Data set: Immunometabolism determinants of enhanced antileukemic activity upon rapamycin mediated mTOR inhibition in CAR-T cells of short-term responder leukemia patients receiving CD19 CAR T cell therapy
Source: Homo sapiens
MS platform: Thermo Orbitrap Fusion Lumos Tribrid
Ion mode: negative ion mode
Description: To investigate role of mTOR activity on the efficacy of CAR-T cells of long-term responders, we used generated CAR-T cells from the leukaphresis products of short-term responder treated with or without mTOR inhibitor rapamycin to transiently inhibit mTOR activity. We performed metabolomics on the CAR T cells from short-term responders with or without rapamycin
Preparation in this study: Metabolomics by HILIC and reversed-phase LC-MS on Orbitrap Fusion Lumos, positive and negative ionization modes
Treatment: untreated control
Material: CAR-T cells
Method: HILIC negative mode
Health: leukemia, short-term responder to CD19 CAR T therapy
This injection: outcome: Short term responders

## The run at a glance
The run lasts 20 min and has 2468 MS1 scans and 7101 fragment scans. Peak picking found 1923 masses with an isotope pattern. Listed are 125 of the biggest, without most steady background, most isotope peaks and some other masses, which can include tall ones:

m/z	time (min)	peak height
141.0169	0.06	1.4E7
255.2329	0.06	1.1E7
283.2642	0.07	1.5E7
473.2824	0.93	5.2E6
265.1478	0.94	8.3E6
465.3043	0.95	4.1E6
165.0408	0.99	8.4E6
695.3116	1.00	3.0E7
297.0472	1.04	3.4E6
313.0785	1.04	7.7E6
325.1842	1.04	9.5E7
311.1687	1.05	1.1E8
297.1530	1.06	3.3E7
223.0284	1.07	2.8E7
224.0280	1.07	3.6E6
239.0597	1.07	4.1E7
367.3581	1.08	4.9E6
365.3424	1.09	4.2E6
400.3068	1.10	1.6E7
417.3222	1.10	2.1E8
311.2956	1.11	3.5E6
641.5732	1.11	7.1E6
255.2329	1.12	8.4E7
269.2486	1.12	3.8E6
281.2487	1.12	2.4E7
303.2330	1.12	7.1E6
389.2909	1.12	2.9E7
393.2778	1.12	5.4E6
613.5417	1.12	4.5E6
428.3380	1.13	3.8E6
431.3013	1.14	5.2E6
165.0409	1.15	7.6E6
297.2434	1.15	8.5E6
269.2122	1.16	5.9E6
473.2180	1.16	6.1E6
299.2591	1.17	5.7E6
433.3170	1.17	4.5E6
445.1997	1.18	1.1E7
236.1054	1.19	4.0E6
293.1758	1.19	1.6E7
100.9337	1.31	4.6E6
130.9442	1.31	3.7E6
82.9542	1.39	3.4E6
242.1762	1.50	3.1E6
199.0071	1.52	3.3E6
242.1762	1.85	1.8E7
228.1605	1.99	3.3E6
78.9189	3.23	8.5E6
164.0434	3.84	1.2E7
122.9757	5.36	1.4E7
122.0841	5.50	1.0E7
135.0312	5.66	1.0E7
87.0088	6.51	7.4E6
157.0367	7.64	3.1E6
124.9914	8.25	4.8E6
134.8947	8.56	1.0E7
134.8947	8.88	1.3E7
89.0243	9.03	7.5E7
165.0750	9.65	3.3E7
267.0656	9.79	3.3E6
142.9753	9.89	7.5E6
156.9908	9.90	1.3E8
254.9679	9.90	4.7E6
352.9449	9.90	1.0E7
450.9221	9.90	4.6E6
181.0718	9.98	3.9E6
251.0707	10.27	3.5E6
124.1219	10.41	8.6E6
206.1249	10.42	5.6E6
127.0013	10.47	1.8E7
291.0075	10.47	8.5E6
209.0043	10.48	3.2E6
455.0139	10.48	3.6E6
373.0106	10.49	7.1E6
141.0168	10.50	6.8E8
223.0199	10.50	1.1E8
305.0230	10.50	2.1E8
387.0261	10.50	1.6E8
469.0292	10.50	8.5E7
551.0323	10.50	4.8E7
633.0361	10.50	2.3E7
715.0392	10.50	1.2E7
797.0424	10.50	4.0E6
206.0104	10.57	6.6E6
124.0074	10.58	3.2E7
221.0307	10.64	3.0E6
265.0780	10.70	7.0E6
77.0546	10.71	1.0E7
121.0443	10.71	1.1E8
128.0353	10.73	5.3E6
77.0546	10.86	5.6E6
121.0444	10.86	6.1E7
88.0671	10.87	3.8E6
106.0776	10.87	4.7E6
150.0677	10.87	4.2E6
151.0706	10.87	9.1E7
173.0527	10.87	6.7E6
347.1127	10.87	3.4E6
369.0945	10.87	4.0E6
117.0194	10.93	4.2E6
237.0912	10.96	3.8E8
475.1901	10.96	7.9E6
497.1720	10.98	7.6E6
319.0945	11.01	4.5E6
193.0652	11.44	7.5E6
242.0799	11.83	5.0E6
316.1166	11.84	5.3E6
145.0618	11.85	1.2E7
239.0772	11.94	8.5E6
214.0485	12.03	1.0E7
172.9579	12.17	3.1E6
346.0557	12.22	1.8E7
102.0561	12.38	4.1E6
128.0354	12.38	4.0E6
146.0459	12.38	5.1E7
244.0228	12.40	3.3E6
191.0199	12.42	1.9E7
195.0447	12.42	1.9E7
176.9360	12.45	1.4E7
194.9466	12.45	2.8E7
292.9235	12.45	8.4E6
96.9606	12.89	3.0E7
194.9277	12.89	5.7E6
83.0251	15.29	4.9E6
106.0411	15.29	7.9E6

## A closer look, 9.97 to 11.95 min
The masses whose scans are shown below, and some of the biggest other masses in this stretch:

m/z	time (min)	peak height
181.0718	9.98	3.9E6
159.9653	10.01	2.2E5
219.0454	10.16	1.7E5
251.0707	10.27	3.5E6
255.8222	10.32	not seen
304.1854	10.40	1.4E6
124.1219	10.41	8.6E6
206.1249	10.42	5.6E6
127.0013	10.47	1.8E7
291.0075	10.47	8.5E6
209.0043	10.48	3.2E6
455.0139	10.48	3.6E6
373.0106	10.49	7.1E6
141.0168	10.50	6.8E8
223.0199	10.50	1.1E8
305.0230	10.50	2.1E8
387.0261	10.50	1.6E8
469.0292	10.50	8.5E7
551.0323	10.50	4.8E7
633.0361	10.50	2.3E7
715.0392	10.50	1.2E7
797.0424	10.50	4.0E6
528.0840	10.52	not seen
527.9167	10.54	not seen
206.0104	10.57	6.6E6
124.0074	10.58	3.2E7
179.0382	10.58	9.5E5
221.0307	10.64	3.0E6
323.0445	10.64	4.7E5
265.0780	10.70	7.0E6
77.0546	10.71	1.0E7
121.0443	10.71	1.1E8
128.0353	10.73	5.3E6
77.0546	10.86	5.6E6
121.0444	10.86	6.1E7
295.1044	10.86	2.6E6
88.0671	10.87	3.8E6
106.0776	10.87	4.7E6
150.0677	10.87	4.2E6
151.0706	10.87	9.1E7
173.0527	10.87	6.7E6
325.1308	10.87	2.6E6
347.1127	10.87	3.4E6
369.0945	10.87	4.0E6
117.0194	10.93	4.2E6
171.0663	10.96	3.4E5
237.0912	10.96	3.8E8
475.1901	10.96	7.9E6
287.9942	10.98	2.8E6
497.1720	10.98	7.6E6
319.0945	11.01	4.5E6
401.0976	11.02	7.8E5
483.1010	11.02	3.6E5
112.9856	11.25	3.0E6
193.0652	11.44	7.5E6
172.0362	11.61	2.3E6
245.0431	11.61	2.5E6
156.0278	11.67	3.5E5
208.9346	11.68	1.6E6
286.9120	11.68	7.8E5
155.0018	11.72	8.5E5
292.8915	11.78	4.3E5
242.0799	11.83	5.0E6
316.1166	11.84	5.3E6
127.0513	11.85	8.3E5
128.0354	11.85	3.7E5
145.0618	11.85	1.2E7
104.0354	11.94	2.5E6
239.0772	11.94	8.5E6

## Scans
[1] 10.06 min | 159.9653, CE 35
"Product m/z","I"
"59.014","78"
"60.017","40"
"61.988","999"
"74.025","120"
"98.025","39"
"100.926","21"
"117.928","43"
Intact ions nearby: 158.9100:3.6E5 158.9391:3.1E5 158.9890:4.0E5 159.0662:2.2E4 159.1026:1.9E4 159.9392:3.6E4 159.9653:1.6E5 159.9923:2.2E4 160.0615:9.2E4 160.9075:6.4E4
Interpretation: Probably not a sample metabolite as such: salt cluster ion, C2H3NO5K-. The spectrum may be mixed.

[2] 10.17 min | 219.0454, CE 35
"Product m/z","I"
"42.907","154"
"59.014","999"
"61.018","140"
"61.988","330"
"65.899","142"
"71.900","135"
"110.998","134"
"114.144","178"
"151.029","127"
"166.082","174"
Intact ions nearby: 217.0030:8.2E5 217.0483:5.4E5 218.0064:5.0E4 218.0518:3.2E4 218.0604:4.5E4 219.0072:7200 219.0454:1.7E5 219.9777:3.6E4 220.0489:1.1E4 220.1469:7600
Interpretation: Composition C6H14ClO6-; not identified further. What was isolated is the M+2 isotope of that ion.

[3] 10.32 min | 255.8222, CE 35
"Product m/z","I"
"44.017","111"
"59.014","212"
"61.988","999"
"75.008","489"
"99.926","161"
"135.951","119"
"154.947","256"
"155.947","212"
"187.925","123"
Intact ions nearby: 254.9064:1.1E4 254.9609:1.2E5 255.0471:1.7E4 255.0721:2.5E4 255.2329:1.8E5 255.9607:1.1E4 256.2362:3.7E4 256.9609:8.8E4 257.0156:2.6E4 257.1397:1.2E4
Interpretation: Unknown.

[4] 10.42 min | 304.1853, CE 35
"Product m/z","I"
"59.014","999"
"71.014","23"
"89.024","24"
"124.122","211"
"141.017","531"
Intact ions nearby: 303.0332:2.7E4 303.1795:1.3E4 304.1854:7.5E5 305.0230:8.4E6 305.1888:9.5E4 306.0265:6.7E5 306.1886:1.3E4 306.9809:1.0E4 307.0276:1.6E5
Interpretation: Precursor loses C6H12O6 to 124.122. Low-mass fragments fit 59.014 C2H3O2-.

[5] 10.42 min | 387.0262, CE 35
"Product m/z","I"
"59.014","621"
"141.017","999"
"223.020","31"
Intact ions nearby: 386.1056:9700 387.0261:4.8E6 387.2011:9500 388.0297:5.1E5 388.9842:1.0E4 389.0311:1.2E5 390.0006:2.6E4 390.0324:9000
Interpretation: Probably not a sample metabolite as such: salt cluster ion, C10H15O10Na4-.

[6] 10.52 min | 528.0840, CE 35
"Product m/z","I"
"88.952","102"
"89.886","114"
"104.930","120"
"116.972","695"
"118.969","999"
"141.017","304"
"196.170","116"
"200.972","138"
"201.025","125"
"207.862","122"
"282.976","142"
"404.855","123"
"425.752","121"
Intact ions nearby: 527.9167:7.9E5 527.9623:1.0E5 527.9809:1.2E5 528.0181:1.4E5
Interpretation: Reads as inorganic or metal-containing ion.

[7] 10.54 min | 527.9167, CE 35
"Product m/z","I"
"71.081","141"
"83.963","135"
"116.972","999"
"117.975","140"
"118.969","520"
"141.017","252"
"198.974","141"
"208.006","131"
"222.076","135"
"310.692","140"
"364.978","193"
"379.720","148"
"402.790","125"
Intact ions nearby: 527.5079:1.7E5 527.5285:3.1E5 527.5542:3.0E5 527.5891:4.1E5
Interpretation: Reads as inorganic or metal-containing ion.

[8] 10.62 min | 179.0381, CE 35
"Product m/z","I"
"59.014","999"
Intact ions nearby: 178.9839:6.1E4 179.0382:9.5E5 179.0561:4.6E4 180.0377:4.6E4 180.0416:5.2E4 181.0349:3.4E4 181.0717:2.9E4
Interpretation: Ion C6H11O4S-, likely [M-H]- of C6H12O4S; structure open. Likely class: Organooxygen compounds. A better scan would help confirm this.
Peak assignments: 59.014: C2H3O2-

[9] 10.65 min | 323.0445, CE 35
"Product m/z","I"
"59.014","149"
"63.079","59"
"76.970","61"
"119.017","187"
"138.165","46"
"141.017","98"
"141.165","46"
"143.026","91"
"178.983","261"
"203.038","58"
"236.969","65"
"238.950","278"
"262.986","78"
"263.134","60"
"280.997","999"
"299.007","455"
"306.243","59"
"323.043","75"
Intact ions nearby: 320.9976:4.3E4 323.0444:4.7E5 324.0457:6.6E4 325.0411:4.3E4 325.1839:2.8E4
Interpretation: Precursor loses C3H6 to 280.997. Low-mass fragments fit 59.014 C2H3O2-.

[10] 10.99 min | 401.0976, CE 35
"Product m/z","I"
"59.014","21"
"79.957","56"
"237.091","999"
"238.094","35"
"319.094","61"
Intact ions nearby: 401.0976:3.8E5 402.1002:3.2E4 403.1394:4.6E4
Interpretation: No confident match or formula.

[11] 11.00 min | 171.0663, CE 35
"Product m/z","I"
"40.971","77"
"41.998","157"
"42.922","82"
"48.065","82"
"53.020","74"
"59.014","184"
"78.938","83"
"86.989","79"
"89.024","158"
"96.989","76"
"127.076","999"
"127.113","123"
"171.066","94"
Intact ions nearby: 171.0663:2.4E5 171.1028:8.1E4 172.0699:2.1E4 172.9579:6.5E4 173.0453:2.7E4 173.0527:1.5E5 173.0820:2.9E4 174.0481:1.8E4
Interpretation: Tentative composition C8H11O4-. The call may need more than this one scan.
Peak assignments: 59.014: C2H3O2- | 89.024: C3H5O3- (C5H6O lost) | 127.076: C7H11O2- (CO2 lost) | 171.066: C8H11O4- (precursor)

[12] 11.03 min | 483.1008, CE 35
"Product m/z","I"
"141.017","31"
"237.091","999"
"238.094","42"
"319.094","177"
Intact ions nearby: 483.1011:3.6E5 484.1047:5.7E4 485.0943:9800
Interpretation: Formula candidates: C25H18F3N2O3S- 0.44.

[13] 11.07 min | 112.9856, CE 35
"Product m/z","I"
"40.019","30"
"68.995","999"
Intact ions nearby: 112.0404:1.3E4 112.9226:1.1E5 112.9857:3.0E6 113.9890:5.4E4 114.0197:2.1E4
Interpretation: Composition C2F3O2-; not identified further. Likely class: Carboxylic acids and derivatives. Possibly formed in the source.
Peak assignments: 68.995: CF3- (CO2 lost)

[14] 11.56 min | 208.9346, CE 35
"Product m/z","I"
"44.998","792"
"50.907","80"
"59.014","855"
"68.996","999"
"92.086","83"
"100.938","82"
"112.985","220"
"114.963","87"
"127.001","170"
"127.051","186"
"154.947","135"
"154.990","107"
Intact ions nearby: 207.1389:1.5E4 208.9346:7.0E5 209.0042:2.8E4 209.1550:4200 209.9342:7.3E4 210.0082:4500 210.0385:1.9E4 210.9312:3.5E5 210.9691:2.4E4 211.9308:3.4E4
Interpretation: No confident match or formula.

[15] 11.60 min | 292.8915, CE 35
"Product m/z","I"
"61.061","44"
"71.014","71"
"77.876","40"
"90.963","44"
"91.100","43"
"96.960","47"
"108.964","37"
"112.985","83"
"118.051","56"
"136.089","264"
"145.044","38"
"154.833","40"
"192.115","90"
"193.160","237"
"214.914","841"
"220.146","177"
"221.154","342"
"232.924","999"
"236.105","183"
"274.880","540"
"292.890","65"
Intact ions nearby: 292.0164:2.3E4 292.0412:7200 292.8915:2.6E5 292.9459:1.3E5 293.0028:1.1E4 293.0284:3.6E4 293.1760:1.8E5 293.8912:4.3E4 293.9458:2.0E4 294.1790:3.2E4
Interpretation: Precursor loses H2O to 274.880. Low-mass fragments fit 71.014 C3H3O2-. The spectrum may be mixed.

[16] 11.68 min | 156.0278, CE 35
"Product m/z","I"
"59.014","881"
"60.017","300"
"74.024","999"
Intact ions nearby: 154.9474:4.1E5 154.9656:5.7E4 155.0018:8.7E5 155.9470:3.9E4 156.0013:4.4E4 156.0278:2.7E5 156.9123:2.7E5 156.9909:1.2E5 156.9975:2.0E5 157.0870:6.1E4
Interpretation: Low-mass fragments fit 74.024 C2H4NO2-, 59.014 C2H3O2-. Commonly read as 74.024 (glycinate), though other structures fit.

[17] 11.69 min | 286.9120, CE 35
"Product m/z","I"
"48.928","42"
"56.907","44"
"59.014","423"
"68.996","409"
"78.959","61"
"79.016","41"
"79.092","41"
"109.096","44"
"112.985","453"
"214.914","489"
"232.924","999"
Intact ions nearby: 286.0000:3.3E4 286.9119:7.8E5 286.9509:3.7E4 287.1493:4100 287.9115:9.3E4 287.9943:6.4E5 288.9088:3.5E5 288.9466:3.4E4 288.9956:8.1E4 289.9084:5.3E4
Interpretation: Reads as inorganic or metal-containing ion.

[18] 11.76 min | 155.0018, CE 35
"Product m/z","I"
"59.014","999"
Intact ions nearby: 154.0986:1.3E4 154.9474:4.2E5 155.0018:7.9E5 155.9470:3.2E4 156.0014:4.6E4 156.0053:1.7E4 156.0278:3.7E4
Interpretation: Tentative composition C3H7O5S-. The call may need more than this one scan.
Peak assignments: 59.014: C2H3O2- (CH4O3S lost)
Structure candidates for C3H8O5S [M-H]-, most likely first: LLQ, O=S(=O)(O)CC(O)CO 0.45 | 2,2-dihydroxypropane-1-sulfonic acid, CC(O)(O)CS(=O)(=O)O 0.03 | none of these 0.52

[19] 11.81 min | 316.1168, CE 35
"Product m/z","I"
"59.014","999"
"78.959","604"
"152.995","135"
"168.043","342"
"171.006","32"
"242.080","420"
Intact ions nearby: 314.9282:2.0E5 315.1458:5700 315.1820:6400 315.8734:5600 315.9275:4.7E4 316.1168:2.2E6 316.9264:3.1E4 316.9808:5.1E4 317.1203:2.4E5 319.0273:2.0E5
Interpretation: Best structure, with high confidence: Glycero-3-phosphocholine, C[N+](C)(C)CCOP(=O)([O-])OCC(O)CO (C8H20NO6P, [M+CH3COO]-). Likely class: Glycerophospholipids.
Peak assignments: 59.014: C2H3O2- | 78.959: O3P- metaphosphate | 152.995: C3H6O5P- glycerophosphate minus water | 168.043: C4H11NO4P- | 242.080: C7H17NO6P- (C3H6O2 lost)
Structure candidates for C8H20NO6P [M+CH3COO]-, most likely first: Glycero-3-phosphocholine, C[N+](C)(C)CCOP(=O)([O-])OCC(O)CO 0.99 | none of these 0.01

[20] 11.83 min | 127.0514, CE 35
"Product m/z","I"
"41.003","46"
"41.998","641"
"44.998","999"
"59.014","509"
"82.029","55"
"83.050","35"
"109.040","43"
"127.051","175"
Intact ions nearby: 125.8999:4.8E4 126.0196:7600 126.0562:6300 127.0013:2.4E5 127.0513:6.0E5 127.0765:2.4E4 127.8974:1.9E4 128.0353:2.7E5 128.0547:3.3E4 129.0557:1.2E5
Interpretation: Composition C5H7N2O2-; not identified further.
Peak assignments: 41.003: C2HO- (C3H6N2O lost) | 41.998: CNO- (C4H7NO lost) | 44.998: CHO2- (C4H6N2 lost) | 59.014: C2H3O2- (C3H4N2 lost) | 82.029: C4H4NO- (CH3NO lost) | 109.040: C5H5N2O- (H2O lost) | 127.051: C5H7N2O2- (precursor)

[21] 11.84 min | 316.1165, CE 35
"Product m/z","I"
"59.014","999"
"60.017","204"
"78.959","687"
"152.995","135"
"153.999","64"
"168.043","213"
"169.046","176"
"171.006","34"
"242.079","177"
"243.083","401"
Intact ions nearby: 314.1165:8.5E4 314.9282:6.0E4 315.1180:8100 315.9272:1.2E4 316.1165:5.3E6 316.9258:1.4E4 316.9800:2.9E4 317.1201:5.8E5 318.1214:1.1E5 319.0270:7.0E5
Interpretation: Best structure, with high confidence: Glycero-3-phosphocholine, C[N+](C)(C)CCOP(=O)([O-])OCC(O)CO (C8H20NO6P, [M+CH3COO]-). Likely class: Glycerophospholipids.
Peak assignments: 59.014: C2H3O2- | 78.959: O3P- metaphosphate | 152.995: C3H6O5P- glycerophosphate minus water | 168.043: C4H11NO4P- | 242.079: C7H17NO6P- (C3H6O2 lost)
Structure candidates for C8H20NO6P [M+CH3COO]-, most likely first: Glycero-3-phosphocholine, C[N+](C)(C)CCOP(=O)([O-])OCC(O)CO 0.95 | none of these 0.05

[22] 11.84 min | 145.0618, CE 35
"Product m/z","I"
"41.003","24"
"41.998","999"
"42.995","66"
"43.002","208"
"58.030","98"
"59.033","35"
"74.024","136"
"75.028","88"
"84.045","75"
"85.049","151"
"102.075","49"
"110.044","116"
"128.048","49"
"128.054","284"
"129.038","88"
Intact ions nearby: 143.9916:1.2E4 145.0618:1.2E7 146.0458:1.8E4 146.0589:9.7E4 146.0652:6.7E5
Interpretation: Ion C5H9N2O3-, likely [M-H]- of C5H10N2O3; structure open. Likely class: Carboxylic acids and derivatives.
Peak assignments: 41.998: CNO- | 58.030: C2H4NO- (C3H5NO2 lost) | 74.024: C2H4NO2- (C3H5NO lost) | 84.045: C4H6NO- (CH3NO2 lost)
Structure candidates for C5H10N2O3 [M-H]-, most likely first: Glutamine, NC(=O)CCC(N)C(=O)O 0.29 | CC(=O)NCC(N)C(=O)O 0.04 | none of these 0.67

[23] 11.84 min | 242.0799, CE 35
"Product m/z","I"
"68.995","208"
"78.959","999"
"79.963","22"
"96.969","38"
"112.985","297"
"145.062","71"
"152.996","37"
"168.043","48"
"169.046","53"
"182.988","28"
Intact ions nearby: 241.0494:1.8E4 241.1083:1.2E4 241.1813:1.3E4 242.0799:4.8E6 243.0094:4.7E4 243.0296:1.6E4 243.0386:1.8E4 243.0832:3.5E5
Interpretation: Comes out with scan 19, which has this ion among its fragments, so it may be a piece formed before the scan. Without that clue: Composition C7H17NO6P-; not identified further. Possibly formed in the source.
Peak assignments: 78.959: O3P- | 168.043: C4H11NO4P- (C3H6O2 lost)

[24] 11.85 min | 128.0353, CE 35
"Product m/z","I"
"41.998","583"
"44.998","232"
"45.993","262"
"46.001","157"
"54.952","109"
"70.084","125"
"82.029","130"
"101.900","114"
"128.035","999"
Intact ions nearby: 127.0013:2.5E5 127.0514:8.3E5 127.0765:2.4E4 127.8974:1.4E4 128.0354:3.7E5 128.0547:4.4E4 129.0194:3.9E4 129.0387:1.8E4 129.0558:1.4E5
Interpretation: Composition C5H6NO3-; not identified further.
Peak assignments: 41.998: CNO- (C4H6O2 lost) | 44.998: CHO2- (C4H5NO lost) | 82.029: C4H4NO- (CH2O2 lost) | 128.035: C5H6NO3- (precursor)

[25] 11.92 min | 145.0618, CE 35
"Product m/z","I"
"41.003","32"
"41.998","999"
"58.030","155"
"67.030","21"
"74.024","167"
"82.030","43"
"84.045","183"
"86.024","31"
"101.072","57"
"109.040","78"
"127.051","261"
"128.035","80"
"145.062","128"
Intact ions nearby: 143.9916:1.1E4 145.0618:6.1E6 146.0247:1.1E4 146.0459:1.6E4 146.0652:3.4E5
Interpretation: C5H10N2O3, seen as [M-H]-. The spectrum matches Glutamine, C(N)(CCC(=N)O)C(=O)O (MSI level 2). Stereochemistry is not determined. Belongs to Carboxylic acids and derivatives.
Peak assignments: 41.998: CNO- | 58.030: C2H4NO- (C3H5NO2 lost) | 67.030: C3H3N2- (C2H6O3 lost) | 74.024: C2H4NO2- glycinate | 82.030: C4H4NO- (CH5NO2 lost) | 84.045: C4H6NO- (CH3NO2 lost) | 86.024: C3H4NO2- (C2H5NO lost) | 101.072: C4H9N2O- (CO2 lost) | 109.040: C5H5N2O- (2 H2O lost) | 127.051: C5H7N2O2- (H2O lost) | 128.035: C5H6NO3- (NH3 lost) | 145.062: C5H9N2O3- (precursor)

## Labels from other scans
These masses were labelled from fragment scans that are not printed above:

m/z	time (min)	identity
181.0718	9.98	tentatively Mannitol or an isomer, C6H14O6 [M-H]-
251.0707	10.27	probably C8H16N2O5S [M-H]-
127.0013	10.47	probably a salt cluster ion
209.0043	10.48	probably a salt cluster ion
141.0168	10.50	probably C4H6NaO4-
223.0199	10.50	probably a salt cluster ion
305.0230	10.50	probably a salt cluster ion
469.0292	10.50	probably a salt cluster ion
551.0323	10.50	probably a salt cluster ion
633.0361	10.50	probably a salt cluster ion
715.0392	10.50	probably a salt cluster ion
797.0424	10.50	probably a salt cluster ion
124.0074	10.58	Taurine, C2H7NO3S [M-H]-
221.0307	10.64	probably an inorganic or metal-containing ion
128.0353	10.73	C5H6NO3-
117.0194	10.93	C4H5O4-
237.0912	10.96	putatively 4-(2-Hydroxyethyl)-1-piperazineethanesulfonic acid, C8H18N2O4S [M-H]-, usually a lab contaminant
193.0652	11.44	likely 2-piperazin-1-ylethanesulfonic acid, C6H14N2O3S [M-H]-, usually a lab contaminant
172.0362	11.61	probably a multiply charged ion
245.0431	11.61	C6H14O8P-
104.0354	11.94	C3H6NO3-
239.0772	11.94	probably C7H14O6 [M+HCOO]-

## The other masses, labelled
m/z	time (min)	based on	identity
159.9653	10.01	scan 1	probably a salt cluster ion
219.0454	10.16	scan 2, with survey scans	probably an isotope peak of 217.0483
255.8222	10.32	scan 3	no label
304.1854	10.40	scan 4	no label
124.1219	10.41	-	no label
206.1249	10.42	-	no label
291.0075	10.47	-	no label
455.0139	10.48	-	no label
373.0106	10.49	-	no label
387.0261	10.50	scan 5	probably a salt cluster ion
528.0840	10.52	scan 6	probably an inorganic or metal-containing ion (not in the survey scan, so doubtful)
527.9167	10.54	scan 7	probably an inorganic or metal-containing ion (not in the survey scan, so doubtful)
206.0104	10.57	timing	probably [M-H+CH3COONa]- of the molecule that gives 124.0074 (Taurine)
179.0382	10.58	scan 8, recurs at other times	probably C6H12O4S [M-H]- (perhaps background, or a peak's tail)
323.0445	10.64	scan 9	no label
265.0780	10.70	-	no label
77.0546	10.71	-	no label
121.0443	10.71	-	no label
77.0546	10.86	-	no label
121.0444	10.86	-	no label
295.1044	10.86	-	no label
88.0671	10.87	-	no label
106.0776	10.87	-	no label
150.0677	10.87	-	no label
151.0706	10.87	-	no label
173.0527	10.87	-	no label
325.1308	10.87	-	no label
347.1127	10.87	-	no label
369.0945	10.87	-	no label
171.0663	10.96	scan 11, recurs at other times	tentatively C8H11O4- (perhaps background, or a peak's tail)
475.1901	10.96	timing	probably [2M-H]- of the molecule that gives 237.0912 (C8H18N2O4S), usually a lab contaminant
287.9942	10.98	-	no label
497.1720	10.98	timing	probably [2M+Na-2H]- of the molecule that gives 237.0912 (C8H18N2O4S), usually a lab contaminant
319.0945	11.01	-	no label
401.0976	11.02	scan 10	no label
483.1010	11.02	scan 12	no label
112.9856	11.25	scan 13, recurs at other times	C2F3O2- (perhaps background, or a peak's tail)
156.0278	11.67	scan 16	no label
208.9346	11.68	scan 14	no label
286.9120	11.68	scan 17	probably an inorganic or metal-containing ion
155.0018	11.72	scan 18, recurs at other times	tentatively C3H7O5S- (perhaps background, or a peak's tail)
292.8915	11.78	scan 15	no label
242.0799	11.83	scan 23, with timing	C7H17NO6P-, probably an in-source fragment of the molecule that gives 316.1166 (Glycero-3-phosphocholine)
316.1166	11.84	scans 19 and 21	Glycero-3-phosphocholine, C8H20NO6P [M+CH3COO]-
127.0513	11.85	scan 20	C5H7N2O2-
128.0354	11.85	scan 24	C5H6NO3-
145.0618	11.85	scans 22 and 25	putatively Glutamine, C5H10N2O3 [M-H]-

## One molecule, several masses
- At 10.58 min, 2 masses probably come from one molecule, Taurine (C2H7NO3S): 124.0074 [M-H]- and 206.0104 [M-H+CH3COONa]-.
- At 10.96 min, 3 masses probably come from one molecule, putatively 4-(2-Hydroxyethyl)-1-piperazineethanesulfonic acid (C8H18N2O4S), usually a lab contaminant: 237.0912 [M-H]-, 475.1901 [2M-H]- and 497.1720 [2M+Na-2H]-.
- At 11.84 min, 2 masses probably come from one molecule, Glycero-3-phosphocholine (C8H20NO6P): 316.1166 [M+CH3COO]- and 242.0799 fragment.